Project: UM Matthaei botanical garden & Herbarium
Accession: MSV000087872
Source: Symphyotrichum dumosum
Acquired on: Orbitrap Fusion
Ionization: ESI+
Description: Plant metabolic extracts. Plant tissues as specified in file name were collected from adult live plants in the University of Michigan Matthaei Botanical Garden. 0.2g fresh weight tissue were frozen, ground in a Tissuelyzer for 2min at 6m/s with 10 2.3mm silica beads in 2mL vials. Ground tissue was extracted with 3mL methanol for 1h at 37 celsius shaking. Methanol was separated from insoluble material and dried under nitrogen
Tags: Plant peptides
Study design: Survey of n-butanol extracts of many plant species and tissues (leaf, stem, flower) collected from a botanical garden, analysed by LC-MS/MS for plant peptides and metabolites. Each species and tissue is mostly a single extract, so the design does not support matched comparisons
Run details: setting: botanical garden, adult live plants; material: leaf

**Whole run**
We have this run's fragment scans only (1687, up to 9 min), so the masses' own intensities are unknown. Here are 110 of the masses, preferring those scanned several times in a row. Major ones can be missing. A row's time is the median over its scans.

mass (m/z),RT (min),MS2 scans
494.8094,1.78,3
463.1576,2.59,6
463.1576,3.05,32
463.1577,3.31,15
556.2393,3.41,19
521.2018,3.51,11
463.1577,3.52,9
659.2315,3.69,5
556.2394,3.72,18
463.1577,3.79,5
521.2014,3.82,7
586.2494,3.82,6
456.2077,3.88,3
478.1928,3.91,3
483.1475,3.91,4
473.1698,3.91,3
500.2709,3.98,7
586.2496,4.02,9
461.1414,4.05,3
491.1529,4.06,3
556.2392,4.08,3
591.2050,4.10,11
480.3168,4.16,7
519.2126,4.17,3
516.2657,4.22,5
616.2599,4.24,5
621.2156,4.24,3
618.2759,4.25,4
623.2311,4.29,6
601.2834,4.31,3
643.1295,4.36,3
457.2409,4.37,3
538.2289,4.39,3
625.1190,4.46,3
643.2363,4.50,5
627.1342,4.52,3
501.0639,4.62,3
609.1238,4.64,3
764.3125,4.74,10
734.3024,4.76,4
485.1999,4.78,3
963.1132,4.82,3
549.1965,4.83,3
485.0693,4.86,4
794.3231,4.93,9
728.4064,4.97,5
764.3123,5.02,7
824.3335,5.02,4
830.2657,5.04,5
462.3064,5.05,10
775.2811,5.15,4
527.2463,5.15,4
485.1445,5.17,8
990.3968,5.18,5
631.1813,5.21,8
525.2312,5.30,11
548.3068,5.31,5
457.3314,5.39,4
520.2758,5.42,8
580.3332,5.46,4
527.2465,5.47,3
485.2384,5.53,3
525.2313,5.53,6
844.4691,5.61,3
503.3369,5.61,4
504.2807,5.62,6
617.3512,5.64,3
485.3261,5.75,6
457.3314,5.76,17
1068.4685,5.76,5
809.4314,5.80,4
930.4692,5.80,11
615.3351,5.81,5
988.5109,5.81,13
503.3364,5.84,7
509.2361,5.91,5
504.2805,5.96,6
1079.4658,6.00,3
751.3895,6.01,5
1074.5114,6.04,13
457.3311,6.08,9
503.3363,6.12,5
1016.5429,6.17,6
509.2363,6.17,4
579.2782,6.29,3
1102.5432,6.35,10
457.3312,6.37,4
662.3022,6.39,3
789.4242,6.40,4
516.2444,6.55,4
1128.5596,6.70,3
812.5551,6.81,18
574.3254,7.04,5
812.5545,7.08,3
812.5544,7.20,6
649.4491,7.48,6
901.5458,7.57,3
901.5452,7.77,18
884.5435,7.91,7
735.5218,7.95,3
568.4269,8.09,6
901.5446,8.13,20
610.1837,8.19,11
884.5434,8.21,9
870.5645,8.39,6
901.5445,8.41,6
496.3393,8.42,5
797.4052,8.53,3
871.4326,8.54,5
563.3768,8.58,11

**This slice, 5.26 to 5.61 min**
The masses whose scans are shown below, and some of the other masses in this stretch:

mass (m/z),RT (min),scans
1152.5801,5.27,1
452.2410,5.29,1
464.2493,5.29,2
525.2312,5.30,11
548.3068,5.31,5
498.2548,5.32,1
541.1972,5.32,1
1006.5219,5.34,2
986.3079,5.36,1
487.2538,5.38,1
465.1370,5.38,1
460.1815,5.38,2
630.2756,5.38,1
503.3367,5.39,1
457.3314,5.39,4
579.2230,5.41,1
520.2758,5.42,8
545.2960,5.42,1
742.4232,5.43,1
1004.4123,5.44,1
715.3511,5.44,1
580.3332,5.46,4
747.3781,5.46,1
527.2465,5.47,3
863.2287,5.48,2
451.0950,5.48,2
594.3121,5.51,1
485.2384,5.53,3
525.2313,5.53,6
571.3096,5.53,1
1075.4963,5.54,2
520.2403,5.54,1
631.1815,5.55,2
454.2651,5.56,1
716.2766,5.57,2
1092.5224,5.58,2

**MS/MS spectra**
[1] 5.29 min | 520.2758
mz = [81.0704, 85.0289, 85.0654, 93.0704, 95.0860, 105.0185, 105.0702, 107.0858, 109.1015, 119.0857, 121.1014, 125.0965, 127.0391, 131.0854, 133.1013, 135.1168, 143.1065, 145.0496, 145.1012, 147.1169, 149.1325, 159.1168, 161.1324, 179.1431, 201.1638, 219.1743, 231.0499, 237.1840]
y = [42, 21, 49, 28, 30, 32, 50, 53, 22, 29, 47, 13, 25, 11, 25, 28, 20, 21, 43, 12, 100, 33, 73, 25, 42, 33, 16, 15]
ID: Likely formula C24H38O11 ([M+NH4]+, ion C24H42NO11+). Estimated probability 0.97.
Peak assignments:
  237.1840 = C15H25O2+
  231.0499 = C9H11O7+
  219.1743 = C15H23O+
  201.1638 = C15H21+
  179.1431 = C12H19O+
  161.1324 = C12H17+
  159.1168 = C12H15+
  149.1325 = C11H17+
  147.1169 = C11H15+
  145.1012 = C11H13+
  145.0496 = C6H9O4+
  143.1065 = C8H15O2+
  135.1168 = C10H15+
  133.1013 = C10H13+
  131.0854 = C10H11+
  127.0391 = C6H7O3+
  125.0965 = C8H13O+
  121.1014 = C9H13+
  119.0857 = C9H11+
  109.1015 = C8H13+
  107.0858 = C8H11+
  105.0702 = C8H9+
  105.0185 = C3H5O4+
  95.0860 = C7H11+
  93.0704 = C7H9+
  85.0654 = C5H9O+
  85.0289 = C4H5O2+
  81.0704 = C6H9+

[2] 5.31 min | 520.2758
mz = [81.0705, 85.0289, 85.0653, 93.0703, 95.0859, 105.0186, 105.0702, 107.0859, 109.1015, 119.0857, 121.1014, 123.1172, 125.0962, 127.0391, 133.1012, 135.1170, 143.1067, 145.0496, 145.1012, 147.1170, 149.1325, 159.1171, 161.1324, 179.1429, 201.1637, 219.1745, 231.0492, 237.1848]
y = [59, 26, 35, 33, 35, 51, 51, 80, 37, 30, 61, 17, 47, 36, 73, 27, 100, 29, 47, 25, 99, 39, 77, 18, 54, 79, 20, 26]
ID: Likely formula C24H38O11 ([M+NH4]+, ion C24H42NO11+). Estimated probability 0.94.
Peak assignments:
  237.1848 = C15H25O2+
  231.0492 = C9H11O7+
  219.1745 = C15H23O+
  201.1637 = C15H21+
  179.1429 = C12H19O+
  161.1324 = C12H17+
  159.1171 = C12H15+
  149.1325 = C11H17+
  147.1170 = C11H15+
  145.1012 = C11H13+
  145.0496 = C6H9O4+
  143.1067 = C8H15O2+
  135.1170 = C10H15+
  133.1012 = C10H13+
  127.0391 = C6H7O3+
  125.0962 = C8H13O+
  123.1172 = C9H15+
  121.1014 = C9H13+
  119.0857 = C9H11+
  109.1015 = C8H13+
  107.0859 = C8H11+
  105.0702 = C8H9+
  105.0186 = C3H5O4+
  95.0859 = C7H11+
  93.0703 = C7H9+
  85.0653 = C5H9O+
  85.0289 = C4H5O2+
  81.0705 = C6H9+

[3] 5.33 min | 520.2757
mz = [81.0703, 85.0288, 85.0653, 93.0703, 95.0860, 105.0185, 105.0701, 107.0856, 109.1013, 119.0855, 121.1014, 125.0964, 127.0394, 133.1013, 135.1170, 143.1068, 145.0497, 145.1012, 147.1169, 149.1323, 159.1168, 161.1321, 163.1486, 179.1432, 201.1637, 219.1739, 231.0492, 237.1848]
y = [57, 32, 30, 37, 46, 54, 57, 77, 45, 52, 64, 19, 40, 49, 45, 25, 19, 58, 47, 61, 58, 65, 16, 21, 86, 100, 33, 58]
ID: Likely formula C24H38O11 ([M+NH4]+, ion C24H42NO11+). Estimated probability 0.97.
Peak assignments:
  237.1848 = C15H25O2+
  231.0492 = C9H11O7+
  219.1739 = C15H23O+
  201.1637 = C15H21+
  179.1432 = C12H19O+
  163.1486 = C12H19+
  161.1321 = C12H17+
  159.1168 = C12H15+
  149.1323 = C11H17+
  147.1169 = C11H15+
  145.1012 = C11H13+
  145.0497 = C6H9O4+
  143.1068 = C8H15O2+
  135.1170 = C10H15+
  133.1013 = C10H13+
  127.0394 = C6H7O3+
  125.0964 = C8H13O+
  121.1014 = C9H13+
  119.0855 = C9H11+
  109.1013 = C8H13+
  107.0856 = C8H11+
  105.0701 = C8H9+
  105.0185 = C3H5O4+
  95.0860 = C7H11+
  93.0703 = C7H9+
  85.0653 = C5H9O+
  85.0288 = C4H5O2+
  81.0703 = C6H9+

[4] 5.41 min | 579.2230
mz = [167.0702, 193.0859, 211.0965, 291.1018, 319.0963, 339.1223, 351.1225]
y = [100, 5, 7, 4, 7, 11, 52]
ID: Ranked ion formulas (unconfirmed): C32H35O10+ 0.87. Top candidate: [M+H]+ of C32H34O10. If C32H35O10+: peaks explained: 351.1225 C21H19O5+, 339.1223 C20H19O5+, 319.0963 C20H15O4+, 291.1018 C19H15O3+, 211.0965 C11H15O4+, 193.0859 C11H13O3+, 167.0702 C9H11O3+.

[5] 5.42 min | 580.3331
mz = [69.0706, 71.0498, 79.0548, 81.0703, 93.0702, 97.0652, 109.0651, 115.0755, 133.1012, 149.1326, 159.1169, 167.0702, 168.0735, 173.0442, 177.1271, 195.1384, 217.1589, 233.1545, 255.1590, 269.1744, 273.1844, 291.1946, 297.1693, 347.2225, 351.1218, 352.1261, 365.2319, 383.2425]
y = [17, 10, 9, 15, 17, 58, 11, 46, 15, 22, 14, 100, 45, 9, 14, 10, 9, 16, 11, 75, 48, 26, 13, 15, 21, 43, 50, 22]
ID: Likely formula C27H46O12 ([M+NH4]+, ion C27H50NO12+). Estimated probability 0.95.
Peak assignments:
  383.2425 = C21H35O6+
  297.1693 = C16H25O5+
  291.1946 = C18H27O3+
  273.1844 = C18H25O2+
  269.1744 = C15H25O4+
  255.1590 = C14H23O4+
  233.1545 = C15H21O2+
  217.1589 = C15H21O+
  195.1384 = C12H19O2+
  177.1271 = C12H17O+
  173.0442 = C7H9O5+
  167.0702 = C9H11O3+
  159.1169 = C12H15+
  149.1326 = C11H17+
  133.1012 = C10H13+
  115.0755 = C6H11O2+
  109.0651 = C7H9O+
  97.0652 = C6H9O+
  93.0702 = C7H9+
  81.0703 = C6H9+
  79.0548 = C6H7+
  71.0498 = C4H7O+
  69.0706 = C5H9+

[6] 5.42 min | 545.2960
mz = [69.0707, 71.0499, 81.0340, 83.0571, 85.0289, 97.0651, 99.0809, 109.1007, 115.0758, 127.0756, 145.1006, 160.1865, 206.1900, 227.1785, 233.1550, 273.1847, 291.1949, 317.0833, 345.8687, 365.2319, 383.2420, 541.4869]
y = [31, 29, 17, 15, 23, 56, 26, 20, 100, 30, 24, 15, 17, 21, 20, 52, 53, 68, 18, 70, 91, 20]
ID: Tentative composition C27H45O11+. Estimated probability 0.79.
Peak assignments:
  383.2420 = C21H35O6+
  365.2319 = C21H33O5+
  291.1949 = C18H27O3+
  273.1847 = C18H25O2+
  233.1550 = C15H21O2+
  227.1785 = C17H23+
  145.1006 = C11H13+
  127.0756 = C7H11O2+
  115.0758 = C6H11O2+
  109.1007 = C8H13+
  99.0809 = C6H11O+
  97.0651 = C6H9O+
  85.0289 = C4H5O2+
  81.0340 = C5H5O+
  71.0499 = C4H7O+
  69.0707 = C5H9+

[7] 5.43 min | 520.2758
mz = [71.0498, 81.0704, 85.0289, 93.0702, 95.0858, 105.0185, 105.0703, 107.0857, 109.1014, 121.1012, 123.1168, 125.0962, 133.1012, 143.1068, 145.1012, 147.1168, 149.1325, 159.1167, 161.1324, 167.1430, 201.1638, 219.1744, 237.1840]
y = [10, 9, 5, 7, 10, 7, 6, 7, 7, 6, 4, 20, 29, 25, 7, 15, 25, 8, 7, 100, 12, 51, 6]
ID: Likely formula C24H38O11 ([M+NH4]+, ion C24H42NO11+). Estimated probability 0.95.
Peak assignments:
  237.1840 = C15H25O2+
  219.1744 = C15H23O+
  201.1638 = C15H21+
  167.1430 = C11H19O+
  161.1324 = C12H17+
  159.1167 = C12H15+
  149.1325 = C11H17+
  147.1168 = C11H15+
  145.1012 = C11H13+
  143.1068 = C8H15O2+
  133.1012 = C10H13+
  125.0962 = C8H13O+
  123.1168 = C9H15+
  121.1012 = C9H13+
  109.1014 = C8H13+
  107.0857 = C8H11+
  105.0703 = C8H9+
  105.0185 = C3H5O4+
  95.0858 = C7H11+
  93.0702 = C7H9+
  85.0289 = C4H5O2+
  81.0704 = C6H9+
  71.0498 = C4H7O+

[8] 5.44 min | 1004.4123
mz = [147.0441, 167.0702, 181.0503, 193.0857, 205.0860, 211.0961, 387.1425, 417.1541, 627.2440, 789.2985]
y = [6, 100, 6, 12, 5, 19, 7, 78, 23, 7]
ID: Likely formula C49H62O21 ([M+NH4]+, ion C49H66NO21+). Estimated probability 0.79.
Ranked candidates for C49H62O21 [M+NH4]+:
  COc1ccc(C(O)C(CO)Oc2c(OC)cc(C3OCC4C(c5cc(OC)c(OC(CO)C(O)c6cc(OC)c(OC7OC(C)C(O)C(O)C7O)c(OC)c6)c(OC)c5)OCC34)cc2OC)cc1O (in silico) (0.07)
  COc1ccc(C(O)C(CO)Oc2c(OC)cc(C3OCC4C(c5cc(OC)c(OC(CO)C(O)c6cccc(OC7OC(CO)C(O)C(O)C7O)c6OC)c(OC)c5)OCC34)cc2OC)cc1OC (in silico) (0.04)
  COc1cc(C(O)C(CO)Oc2c(OC)cc(C3OCC4C(c5cc(OC)c(OC(CO)C(O)c6cc(OC)c(OC7OC(C)C(O)C(O)C7O)c(OC)c6)c(OC)c5)OCC34)cc2OC)ccc1O (in silico) (0.03)
  something else (0.86)
Peak assignments:
  789.2985 = C39H49O17+
  627.2440 = C33H39O12+
  417.1541 = C22H25O8+
  387.1425 = C21H23O7+
  211.0961 = C11H15O4+
  205.0860 = C12H13O3+
  193.0857 = C11H13O3+
  181.0503 = C9H9O4+
  167.0702 = C9H11O3+
  147.0441 = C9H7O2+

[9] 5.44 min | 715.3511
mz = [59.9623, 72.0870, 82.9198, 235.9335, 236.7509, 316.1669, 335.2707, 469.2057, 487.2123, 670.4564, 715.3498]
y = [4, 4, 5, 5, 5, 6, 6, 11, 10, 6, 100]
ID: Tentative composition C35H55O15+. Another ion of the same compound would help confirm this.

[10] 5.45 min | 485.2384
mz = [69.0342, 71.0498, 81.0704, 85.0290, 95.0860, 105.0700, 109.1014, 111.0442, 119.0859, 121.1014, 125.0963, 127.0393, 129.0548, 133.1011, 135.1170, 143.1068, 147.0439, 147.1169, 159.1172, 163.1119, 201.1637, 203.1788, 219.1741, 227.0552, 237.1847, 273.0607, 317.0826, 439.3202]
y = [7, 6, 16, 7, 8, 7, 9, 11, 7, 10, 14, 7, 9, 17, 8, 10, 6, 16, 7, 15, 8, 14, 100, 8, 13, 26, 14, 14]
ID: Composition C24H37O10+; not identified further. Estimated probability 0.92.
Peak assignments:
  273.0607 = C11H13O8+
  237.1847 = C15H25O2+
  227.0552 = C10H11O6+
  219.1741 = C15H23O+
  203.1788 = C15H23+
  201.1637 = C15H21+
  163.1119 = C11H15O+
  159.1172 = C12H15+
  147.1169 = C11H15+
  147.0439 = C9H7O2+
  143.1068 = C8H15O2+
  135.1170 = C10H15+
  133.1011 = C10H13+
  129.0548 = C6H9O3+
  127.0393 = C6H7O3+
  125.0963 = C8H13O+
  121.1014 = C9H13+
  119.0859 = C9H11+
  111.0442 = C6H7O2+
  109.1014 = C8H13+
  105.0700 = C8H9+
  95.0860 = C7H11+
  85.0290 = C4H5O2+
  81.0704 = C6H9+
  71.0498 = C4H7O+
  69.0342 = C4H5O+

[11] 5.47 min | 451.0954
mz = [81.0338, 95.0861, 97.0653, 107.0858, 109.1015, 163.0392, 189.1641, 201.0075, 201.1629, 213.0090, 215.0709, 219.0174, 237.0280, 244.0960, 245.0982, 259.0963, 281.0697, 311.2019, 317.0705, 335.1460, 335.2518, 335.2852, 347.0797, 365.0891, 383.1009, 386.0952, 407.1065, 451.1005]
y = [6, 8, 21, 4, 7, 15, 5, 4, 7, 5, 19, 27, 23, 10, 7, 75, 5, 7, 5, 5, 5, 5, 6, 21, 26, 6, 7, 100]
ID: Fragments with one fitting formula: 109.1015 C8H13+, 107.0858 C8H11+, 97.0653 C6H9O+, 95.0861 C7H11+, 81.0338 C5H5O+.

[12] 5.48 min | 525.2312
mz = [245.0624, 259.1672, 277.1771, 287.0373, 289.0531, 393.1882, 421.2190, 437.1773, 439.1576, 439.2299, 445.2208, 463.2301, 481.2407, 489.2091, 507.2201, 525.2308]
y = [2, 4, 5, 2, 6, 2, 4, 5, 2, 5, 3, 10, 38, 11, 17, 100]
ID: Likely formula C24H38O11 ([M+Na]+, ion C24H38NaO11+). Estimated probability 0.98.
Peak assignments:
  525.2308 = C24H38NaO11+ (precursor)
  507.2201 = C24H36NaO10+ loss of H2O
  481.2407 = C23H38NaO9+ loss of CO2
  463.2301 = C23H36NaO8+ loss of CH2O3
  445.2208 = C23H34NaO7+ loss of CH4O4
  439.2299 = C21H36NaO8+ loss of C3H2O3
  439.1576 = C19H28NaO10+ loss of C5H10O
  437.1773 = C20H30NaO9+ loss of C4H8O2
  421.2190 = C21H34NaO7+
  393.1882 = C19H30NaO7+
  289.0531 = C9H14NaO9+
  287.0373 = C9H12NaO9+
  277.1771 = C15H26NaO3+
  259.1672 = C15H24NaO2+
  245.0624 = C8H14NaO7+

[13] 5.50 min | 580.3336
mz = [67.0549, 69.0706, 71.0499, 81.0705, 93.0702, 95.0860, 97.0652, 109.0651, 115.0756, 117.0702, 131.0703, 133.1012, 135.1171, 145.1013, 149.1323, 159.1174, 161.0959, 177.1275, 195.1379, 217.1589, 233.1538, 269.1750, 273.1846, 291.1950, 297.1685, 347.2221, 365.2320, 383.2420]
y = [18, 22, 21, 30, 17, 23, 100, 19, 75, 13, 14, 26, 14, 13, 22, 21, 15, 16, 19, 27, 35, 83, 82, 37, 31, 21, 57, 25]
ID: Likely formula C27H46O12 ([M+NH4]+, ion C27H50NO12+). Estimated probability 0.98.
Peak assignments:
  383.2420 = C21H35O6+
  297.1685 = C16H25O5+
  291.1950 = C18H27O3+
  273.1846 = C18H25O2+
  269.1750 = C15H25O4+
  233.1538 = C15H21O2+
  217.1589 = C15H21O+
  195.1379 = C12H19O2+
  177.1275 = C12H17O+
  161.0959 = C11H13O+
  159.1174 = C12H15+
  149.1323 = C11H17+
  145.1013 = C11H13+
  135.1171 = C10H15+
  133.1012 = C10H13+
  131.0703 = C6H11O3+
  117.0702 = C9H9+
  115.0756 = C6H11O2+
  109.0651 = C7H9O+
  97.0652 = C6H9O+
  95.0860 = C7H11+
  93.0702 = C7H9+
  81.0705 = C6H9+
  71.0499 = C4H7O+
  69.0706 = C5H9+
  67.0549 = C5H7+

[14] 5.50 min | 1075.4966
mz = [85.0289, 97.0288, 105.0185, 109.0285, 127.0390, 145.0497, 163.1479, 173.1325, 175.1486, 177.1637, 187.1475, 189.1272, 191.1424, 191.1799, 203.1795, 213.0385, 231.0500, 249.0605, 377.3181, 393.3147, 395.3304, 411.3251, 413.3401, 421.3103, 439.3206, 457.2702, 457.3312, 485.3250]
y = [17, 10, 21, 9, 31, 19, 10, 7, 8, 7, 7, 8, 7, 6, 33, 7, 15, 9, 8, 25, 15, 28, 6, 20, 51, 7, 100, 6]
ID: Likely formula C51H78O24 ([M+H]+, ion C51H79O24+). Estimated probability 0.98.
Peak assignments:
  485.3250 = C30H45O5+
  457.3312 = C29H45O4+
  439.3206 = C29H43O3+
  421.3103 = C29H41O2+
  413.3401 = C28H45O2+
  411.3251 = C28H43O2+
  395.3304 = C28H43O+
  393.3147 = C28H41O+
  249.0605 = C9H13O8+
  231.0500 = C9H11O7+
  213.0385 = C9H9O6+
  203.1795 = C15H23+
  191.1799 = C14H23+
  191.1424 = C13H19O+
  189.1272 = C13H17O+
  187.1475 = C14H19+
  177.1637 = C13H21+
  175.1486 = C13H19+
  173.1325 = C13H17+
  163.1479 = C12H19+
  145.0497 = C6H9O4+
  127.0390 = C6H7O3+
  109.0285 = C6H5O2+
  105.0185 = C3H5O4+
  97.0288 = C5H5O2+
  85.0289 = C4H5O2+

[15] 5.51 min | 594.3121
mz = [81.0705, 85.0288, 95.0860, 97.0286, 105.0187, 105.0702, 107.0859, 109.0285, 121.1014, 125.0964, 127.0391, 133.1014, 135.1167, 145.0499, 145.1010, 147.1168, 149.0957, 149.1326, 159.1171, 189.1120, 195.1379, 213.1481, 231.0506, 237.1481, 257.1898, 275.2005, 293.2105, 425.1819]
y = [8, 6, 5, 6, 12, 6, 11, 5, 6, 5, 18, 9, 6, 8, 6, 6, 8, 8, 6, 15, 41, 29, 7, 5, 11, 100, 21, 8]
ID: Likely formula C27H44O13 ([M+NH4]+, ion C27H48NO13+). Estimated probability 0.91.
Peak assignments:
  293.2105 = C18H29O3+
  275.2005 = C18H27O2+
  257.1898 = C18H25O+
  237.1481 = C14H21O3+
  231.0506 = C9H11O7+
  213.1481 = C12H21O3+
  195.1379 = C12H19O2+
  189.1120 = C9H17O4+
  159.1171 = C12H15+
  149.1326 = C11H17+
  149.0957 = C10H13O+
  147.1168 = C11H15+
  145.1010 = C11H13+
  145.0499 = C6H9O4+
  135.1167 = C10H15+
  133.1014 = C10H13+
  127.0391 = C6H7O3+
  125.0964 = C8H13O+
  121.1014 = C9H13+
  109.0285 = C6H5O2+
  107.0859 = C8H11+
  105.0702 = C8H9+
  105.0187 = C3H5O4+
  97.0286 = C5H5O2+
  95.0860 = C7H11+
  85.0288 = C4H5O2+
  81.0705 = C6H9+

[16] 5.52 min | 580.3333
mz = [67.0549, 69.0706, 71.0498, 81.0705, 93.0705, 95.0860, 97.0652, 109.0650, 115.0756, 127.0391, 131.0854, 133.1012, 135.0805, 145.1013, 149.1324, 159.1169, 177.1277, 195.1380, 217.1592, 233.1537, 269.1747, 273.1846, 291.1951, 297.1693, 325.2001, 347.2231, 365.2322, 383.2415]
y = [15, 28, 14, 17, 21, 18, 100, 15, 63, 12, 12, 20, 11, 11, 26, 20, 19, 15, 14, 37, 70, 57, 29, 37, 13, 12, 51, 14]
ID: Likely formula C27H46O12 ([M+NH4]+, ion C27H50NO12+). Estimated probability 0.98.
Peak assignments:
  383.2415 = C21H35O6+
  325.2001 = C18H29O5+
  297.1693 = C16H25O5+
  291.1951 = C18H27O3+
  273.1846 = C18H25O2+
  269.1747 = C15H25O4+
  233.1537 = C15H21O2+
  217.1592 = C15H21O+
  195.1380 = C12H19O2+
  177.1277 = C12H17O+
  159.1169 = C12H15+
  149.1324 = C11H17+
  145.1013 = C11H13+
  135.0805 = C9H11O+
  133.1012 = C10H13+
  131.0854 = C10H11+
  127.0391 = C6H7O3+
  115.0756 = C6H11O2+
  109.0650 = C7H9O+
  97.0652 = C6H9O+
  95.0860 = C7H11+
  93.0705 = C7H9+
  81.0705 = C6H9+
  71.0498 = C4H7O+
  69.0706 = C5H9+
  67.0549 = C5H7+

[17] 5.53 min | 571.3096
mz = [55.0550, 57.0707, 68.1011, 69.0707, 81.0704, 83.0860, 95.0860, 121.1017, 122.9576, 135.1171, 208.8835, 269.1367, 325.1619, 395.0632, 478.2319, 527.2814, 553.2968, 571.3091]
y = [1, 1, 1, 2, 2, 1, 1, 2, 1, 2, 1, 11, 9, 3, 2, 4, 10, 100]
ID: Tentative composition C29H47O11+. Another ion of the same compound would help confirm this.

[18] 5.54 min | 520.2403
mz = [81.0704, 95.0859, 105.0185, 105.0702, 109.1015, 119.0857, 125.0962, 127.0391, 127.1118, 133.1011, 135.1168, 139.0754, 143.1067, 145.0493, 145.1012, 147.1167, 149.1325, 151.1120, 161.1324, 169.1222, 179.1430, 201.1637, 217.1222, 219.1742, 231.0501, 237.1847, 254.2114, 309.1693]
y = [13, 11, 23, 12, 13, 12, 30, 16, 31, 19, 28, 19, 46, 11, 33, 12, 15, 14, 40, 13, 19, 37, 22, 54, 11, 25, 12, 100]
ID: Tentative composition C23H38NO12+. This scan alone may not settle the call. Estimated probability 0.66.
Peak assignments:
  309.1693 = C17H25O5+
  254.2114 = C15H28NO2+
  237.1847 = C15H25O2+
  231.0501 = C9H11O7+
  219.1742 = C15H23O+
  217.1222 = C14H17O2+
  201.1637 = C15H21+
  179.1430 = C12H19O+
  169.1222 = C10H17O2+
  161.1324 = C12H17+
  151.1120 = C10H15O+
  149.1325 = C11H17+
  147.1167 = C11H15+
  145.1012 = C11H13+
  145.0493 = C6H9O4+
  143.1067 = C8H15O2+
  139.0754 = C8H11O2+
  135.1168 = C10H15+
  133.1011 = C10H13+
  127.1118 = C8H15O+
  127.0391 = C6H7O3+
  125.0962 = C8H13O+
  119.0857 = C9H11+
  109.1015 = C8H13+
  105.0702 = C8H9+
  105.0185 = C3H5O4+
  95.0859 = C7H11+
  81.0704 = C6H9+

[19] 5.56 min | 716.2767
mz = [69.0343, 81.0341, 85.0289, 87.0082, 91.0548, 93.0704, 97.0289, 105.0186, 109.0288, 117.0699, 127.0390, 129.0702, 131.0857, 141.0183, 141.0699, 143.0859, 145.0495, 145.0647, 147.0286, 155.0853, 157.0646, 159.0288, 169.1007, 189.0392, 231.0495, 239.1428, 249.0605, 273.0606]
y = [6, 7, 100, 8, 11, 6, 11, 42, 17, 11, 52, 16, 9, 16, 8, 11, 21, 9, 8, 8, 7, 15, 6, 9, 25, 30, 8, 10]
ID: Likely formula C32H42O17 ([M+NH4]+, ion C32H46NO17+). Estimated probability 0.90.
Peak assignments:
  273.0606 = C11H13O8+
  249.0605 = C9H13O8+
  239.1428 = C17H19O+
  231.0495 = C9H11O7+
  189.0392 = C7H9O6+
  169.1007 = C13H13+
  159.0288 = C6H7O5+
  157.0646 = C11H9O+
  155.0853 = C12H11+
  147.0286 = C5H7O5+
  145.0647 = C10H9O+
  145.0495 = C6H9O4+
  143.0859 = C11H11+
  141.0699 = C11H9+
  141.0183 = C6H5O4+
  131.0857 = C10H11+
  129.0702 = C10H9+
  127.0390 = C6H7O3+
  117.0699 = C9H9+
  109.0288 = C6H5O2+
  105.0186 = C3H5O4+
  97.0289 = C5H5O2+
  93.0704 = C7H9+
  91.0548 = C7H7+
  87.0082 = C3H3O3+
  85.0289 = C4H5O2+
  81.0341 = C5H5O+
  69.0343 = C4H5O+

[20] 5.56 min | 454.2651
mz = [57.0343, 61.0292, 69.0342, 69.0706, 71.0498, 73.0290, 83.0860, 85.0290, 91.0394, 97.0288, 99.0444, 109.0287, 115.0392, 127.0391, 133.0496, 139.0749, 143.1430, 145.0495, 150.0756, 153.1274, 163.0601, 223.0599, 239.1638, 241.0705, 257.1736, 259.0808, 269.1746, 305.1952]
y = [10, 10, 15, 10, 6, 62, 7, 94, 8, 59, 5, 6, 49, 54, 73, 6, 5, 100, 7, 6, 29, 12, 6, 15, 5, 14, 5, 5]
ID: Likely formula C20H36O10 ([M+NH4]+, ion C20H40NO10+). Estimated probability 1.00.
Peak assignments:
  305.1952 = C15H29O6+
  241.0705 = C11H13O6+
  239.1638 = C14H23O3+
  223.0599 = C11H11O5+
  163.0601 = C6H11O5+
  153.1274 = C10H17O+
  150.0756 = C5H12NO4+
  145.0495 = C6H9O4+
  143.1430 = C9H19O+
  139.0749 = C8H11O2+
  133.0496 = C5H9O4+
  127.0391 = C6H7O3+
  115.0392 = C5H7O3+
  109.0287 = C6H5O2+
  99.0444 = C5H7O2+
  97.0288 = C5H5O2+
  91.0394 = C3H7O3+
  85.0290 = C4H5O2+
  83.0860 = C6H11+
  73.0290 = C3H5O2+
  71.0498 = C4H7O+
  69.0706 = C5H9+
  69.0342 = C4H5O+
  61.0292 = C2H5O2+
  57.0343 = C3H5O+

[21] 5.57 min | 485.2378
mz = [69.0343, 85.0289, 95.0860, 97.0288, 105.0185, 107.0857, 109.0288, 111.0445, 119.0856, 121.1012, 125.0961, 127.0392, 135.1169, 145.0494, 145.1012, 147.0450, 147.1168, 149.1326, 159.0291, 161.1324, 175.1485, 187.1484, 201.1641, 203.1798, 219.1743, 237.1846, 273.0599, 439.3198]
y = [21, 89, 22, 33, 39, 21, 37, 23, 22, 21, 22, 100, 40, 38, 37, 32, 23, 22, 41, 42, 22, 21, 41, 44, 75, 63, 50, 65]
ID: Likely formula C24H36O10 ([M+H]+, ion C24H37O10+). Estimated probability 0.75.
Peak assignments:
  273.0599 = C11H13O8+
  237.1846 = C15H25O2+
  219.1743 = C15H23O+
  203.1798 = C15H23+
  201.1641 = C15H21+
  187.1484 = C14H19+
  175.1485 = C13H19+
  161.1324 = C12H17+
  159.0291 = C6H7O5+
  149.1326 = C11H17+
  147.1168 = C11H15+
  147.0450 = C9H7O2+
  145.1012 = C11H13+
  145.0494 = C6H9O4+
  135.1169 = C10H15+
  127.0392 = C6H7O3+
  125.0961 = C8H13O+
  121.1012 = C9H13+
  119.0856 = C9H11+
  111.0445 = C6H7O2+
  109.0288 = C6H5O2+
  107.0857 = C8H11+
  105.0185 = C3H5O4+
  97.0288 = C5H5O2+
  95.0860 = C7H11+
  85.0289 = C4H5O2+
  69.0343 = C4H5O+

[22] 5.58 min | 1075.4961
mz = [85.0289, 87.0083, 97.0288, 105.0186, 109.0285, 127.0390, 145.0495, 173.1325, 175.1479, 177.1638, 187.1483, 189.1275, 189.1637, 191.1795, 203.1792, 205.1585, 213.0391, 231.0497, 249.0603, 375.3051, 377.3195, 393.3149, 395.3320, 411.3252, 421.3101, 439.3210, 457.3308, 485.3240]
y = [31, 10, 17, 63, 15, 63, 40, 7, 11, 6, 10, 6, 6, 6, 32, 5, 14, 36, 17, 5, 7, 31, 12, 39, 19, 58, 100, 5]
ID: Likely formula C51H78O24 ([M+H]+, ion C51H79O24+). Estimated probability 0.98.
Peak assignments:
  457.3308 = C29H45O4+
  439.3210 = C29H43O3+
  421.3101 = C29H41O2+
  411.3252 = C28H43O2+
  395.3320 = C28H43O+
  393.3149 = C28H41O+
  377.3195 = C28H41+
  375.3051 = C28H39+
  249.0603 = C9H13O8+
  231.0497 = C9H11O7+
  213.0391 = C9H9O6+
  205.1585 = C14H21O+
  203.1792 = C15H23+
  191.1795 = C14H23+
  189.1637 = C14H21+
  189.1275 = C13H17O+
  187.1483 = C14H19+
  177.1638 = C13H21+
  175.1479 = C13H19+
  173.1325 = C13H17+
  145.0495 = C6H9O4+
  127.0390 = C6H7O3+
  109.0285 = C6H5O2+
  105.0186 = C3H5O4+
  97.0288 = C5H5O2+
  87.0083 = C3H3O3+
  85.0289 = C4H5O2+

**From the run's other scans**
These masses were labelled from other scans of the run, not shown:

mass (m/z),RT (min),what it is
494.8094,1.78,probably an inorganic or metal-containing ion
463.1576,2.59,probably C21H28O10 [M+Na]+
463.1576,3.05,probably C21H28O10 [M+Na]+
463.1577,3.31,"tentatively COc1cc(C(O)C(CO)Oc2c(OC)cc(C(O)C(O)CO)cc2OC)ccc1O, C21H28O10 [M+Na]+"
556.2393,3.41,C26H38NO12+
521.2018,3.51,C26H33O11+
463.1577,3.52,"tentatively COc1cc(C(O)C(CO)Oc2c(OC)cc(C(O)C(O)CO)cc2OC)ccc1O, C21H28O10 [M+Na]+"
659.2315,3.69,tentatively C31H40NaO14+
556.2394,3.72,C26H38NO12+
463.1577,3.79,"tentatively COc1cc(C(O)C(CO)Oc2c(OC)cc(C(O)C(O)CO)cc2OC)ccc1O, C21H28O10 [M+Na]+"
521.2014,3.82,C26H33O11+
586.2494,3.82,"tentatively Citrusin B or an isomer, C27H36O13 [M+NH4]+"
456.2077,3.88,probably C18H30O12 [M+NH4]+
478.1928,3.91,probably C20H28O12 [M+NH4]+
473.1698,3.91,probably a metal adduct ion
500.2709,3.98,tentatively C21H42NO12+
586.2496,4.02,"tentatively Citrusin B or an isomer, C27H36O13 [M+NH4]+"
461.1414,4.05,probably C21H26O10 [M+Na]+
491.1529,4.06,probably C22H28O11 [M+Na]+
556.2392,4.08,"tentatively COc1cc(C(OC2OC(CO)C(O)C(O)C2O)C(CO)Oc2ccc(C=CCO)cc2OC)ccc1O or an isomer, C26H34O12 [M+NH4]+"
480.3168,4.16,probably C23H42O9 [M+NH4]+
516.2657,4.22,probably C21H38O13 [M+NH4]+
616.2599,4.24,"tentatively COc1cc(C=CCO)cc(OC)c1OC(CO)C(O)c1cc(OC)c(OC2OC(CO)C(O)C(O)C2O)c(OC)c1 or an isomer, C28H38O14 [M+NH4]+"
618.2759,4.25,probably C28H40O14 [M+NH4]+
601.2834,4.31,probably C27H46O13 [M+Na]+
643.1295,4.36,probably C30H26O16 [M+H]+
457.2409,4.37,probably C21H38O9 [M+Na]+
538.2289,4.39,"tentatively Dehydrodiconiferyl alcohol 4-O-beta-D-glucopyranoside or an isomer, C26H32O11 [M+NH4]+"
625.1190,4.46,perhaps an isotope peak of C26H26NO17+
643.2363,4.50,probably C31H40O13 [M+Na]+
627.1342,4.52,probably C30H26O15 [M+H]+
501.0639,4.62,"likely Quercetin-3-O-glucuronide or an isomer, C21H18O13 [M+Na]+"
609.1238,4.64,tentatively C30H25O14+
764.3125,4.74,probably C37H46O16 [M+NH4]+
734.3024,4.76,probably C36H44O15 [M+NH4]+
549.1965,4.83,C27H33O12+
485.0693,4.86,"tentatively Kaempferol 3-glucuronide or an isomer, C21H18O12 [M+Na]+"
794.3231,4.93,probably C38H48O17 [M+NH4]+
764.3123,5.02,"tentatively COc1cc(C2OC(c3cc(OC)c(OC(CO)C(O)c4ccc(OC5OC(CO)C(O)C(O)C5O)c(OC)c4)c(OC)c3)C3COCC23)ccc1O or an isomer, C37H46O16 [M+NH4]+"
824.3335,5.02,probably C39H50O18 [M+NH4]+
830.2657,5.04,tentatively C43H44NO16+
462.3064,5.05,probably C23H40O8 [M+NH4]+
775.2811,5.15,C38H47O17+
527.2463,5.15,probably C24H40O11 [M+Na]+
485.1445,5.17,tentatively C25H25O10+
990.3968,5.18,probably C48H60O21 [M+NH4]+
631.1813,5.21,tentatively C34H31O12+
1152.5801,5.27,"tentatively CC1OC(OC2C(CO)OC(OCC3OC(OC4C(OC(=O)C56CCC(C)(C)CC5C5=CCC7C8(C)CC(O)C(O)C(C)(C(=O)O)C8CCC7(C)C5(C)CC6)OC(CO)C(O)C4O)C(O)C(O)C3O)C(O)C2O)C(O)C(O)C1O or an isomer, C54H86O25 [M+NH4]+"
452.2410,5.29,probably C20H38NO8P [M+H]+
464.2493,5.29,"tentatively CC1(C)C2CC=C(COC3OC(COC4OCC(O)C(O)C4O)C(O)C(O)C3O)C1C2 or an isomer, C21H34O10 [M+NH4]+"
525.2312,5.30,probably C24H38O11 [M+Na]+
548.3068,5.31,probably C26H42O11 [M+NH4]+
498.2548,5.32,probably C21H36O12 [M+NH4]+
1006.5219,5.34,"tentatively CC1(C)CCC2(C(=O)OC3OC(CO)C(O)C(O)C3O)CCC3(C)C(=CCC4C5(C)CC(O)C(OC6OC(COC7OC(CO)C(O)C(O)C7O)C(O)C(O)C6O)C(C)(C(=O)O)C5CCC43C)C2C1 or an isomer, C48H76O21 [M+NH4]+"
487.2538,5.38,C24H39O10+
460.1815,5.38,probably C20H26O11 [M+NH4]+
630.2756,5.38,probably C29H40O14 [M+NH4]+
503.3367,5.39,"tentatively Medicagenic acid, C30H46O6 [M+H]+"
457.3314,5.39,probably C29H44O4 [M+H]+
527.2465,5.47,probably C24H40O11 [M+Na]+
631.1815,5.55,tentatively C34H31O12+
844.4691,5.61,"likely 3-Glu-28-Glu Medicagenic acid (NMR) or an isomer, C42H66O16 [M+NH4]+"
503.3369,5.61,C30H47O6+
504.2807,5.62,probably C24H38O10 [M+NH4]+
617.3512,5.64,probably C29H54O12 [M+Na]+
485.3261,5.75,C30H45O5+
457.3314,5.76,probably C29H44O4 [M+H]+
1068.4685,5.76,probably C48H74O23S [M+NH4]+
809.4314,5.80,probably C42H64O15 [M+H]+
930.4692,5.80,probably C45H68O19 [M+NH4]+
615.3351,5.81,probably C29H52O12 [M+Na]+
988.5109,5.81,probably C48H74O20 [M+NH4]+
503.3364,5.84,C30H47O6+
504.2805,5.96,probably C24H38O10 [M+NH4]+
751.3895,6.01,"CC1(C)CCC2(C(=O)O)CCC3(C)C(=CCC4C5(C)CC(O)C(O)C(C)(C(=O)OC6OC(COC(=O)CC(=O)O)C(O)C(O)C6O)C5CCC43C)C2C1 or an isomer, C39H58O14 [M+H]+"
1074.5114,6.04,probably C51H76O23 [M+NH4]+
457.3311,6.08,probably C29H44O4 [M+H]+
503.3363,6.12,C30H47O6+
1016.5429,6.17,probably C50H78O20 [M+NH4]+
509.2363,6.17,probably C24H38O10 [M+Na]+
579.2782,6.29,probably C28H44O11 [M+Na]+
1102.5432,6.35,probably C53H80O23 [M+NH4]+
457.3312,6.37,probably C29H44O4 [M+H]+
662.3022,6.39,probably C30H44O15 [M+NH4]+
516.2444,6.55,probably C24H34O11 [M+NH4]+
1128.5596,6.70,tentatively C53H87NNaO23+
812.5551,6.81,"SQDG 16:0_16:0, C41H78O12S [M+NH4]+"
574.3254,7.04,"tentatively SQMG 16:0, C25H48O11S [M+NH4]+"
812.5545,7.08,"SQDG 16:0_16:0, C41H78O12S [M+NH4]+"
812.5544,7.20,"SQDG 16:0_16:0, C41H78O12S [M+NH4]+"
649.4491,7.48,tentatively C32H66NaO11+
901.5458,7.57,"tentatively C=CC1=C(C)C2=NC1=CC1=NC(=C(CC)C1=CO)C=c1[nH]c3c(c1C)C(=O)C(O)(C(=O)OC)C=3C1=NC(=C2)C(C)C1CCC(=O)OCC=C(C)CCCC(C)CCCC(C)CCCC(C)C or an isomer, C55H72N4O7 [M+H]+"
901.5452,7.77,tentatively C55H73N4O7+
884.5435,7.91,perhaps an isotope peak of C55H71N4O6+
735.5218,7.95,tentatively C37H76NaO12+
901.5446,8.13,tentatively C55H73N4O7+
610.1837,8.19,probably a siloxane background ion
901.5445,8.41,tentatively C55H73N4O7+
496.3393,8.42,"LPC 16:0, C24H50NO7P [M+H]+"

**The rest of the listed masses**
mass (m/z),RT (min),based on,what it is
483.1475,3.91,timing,probably [M+Na]+ of the molecule that gives 478.1928 (C20H28O12)
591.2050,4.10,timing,probably [M+Na]+ of the molecule that gives 586.2496 (tentatively Citrusin B or an isomer)
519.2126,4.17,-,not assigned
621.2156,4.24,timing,probably [M+Na]+ of the molecule that gives 616.2599 (C28H38O14)
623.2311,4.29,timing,probably [M+Na]+ of the molecule that gives 618.2759 (C28H40O14)
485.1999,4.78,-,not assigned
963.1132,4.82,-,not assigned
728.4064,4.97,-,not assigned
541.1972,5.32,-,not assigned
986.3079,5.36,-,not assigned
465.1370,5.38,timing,probably [M+Na]+ of the molecule that gives 460.1815 (C20H26O11)
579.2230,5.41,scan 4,not assigned
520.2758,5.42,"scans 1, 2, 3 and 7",probably C24H38O11 [M+NH4]+
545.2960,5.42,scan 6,tentatively C27H45O11+
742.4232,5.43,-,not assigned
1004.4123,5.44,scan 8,probably C49H62O21 [M+NH4]+
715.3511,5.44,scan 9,tentatively C35H55O15+
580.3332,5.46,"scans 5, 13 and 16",probably C27H46O12 [M+NH4]+
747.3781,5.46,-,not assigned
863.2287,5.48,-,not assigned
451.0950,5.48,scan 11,not assigned
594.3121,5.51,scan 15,probably C27H44O13 [M+NH4]+
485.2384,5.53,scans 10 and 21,probably C24H36O10 [M+H]+
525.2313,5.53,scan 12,probably C24H38O11 [M+Na]+
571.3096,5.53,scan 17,tentatively C29H47O11+
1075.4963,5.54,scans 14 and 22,probably C51H78O24 [M+H]+
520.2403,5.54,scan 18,tentatively C23H38NO12+
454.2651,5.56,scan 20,probably C20H36O10 [M+NH4]+
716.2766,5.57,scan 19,probably C32H42O17 [M+NH4]+
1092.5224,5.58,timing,probably [M+NH4]+ of the molecule that gives 1075.4963 (C51H78O24)
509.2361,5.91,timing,probably [M+Na]+ of the molecule that gives 504.2805 (C24H38O10)
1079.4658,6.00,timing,probably [M+Na]+ of the molecule that gives 1074.5114 (C51H76O23)
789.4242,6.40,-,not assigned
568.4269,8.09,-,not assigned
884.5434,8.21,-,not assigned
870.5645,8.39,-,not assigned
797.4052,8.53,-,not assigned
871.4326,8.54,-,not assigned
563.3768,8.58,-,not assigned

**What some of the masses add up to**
- At 3.91 min, 2 masses probably come from one molecule, C20H28O12: 478.1928 [M+NH4]+ and 483.1475 [M+Na]+.
- At 4.02 min, 2 masses probably come from one molecule, tentatively Citrusin B or an isomer (C27H36O13): 586.2496 [M+NH4]+ and 591.2050 [M+Na]+.
- At 4.24 min, 2 masses probably come from one molecule, tentatively COc1cc(C=CCO)cc(OC)c1OC(CO)C(O)c1cc(OC)c(OC2OC(CO)C(O)C(O)C2O)c(OC)c1 or an isomer (C28H38O14): 616.2599 [M+NH4]+ and 621.2156 [M+Na]+.
- At 4.25 min, 2 masses probably come from one molecule, C28H40O14: 618.2759 [M+NH4]+ and 623.2311 [M+Na]+.
- At 5.38 min, 2 masses probably come from one molecule, C20H26O11: 460.1815 [M+NH4]+ and 465.1370 [M+Na]+.
- At 5.54 min, 2 masses probably come from one molecule, C51H78O24: 1075.4963 [M+H]+ and 1092.5224 [M+NH4]+.
- At 5.96 min, 2 masses probably come from one molecule, C24H38O10: 504.2805 [M+NH4]+ and 509.2361 [M+Na]+.
- At 6.04 min, 2 masses probably come from one molecule, C51H76O23: 1074.5114 [M+NH4]+ and 1079.4658 [M+Na]+.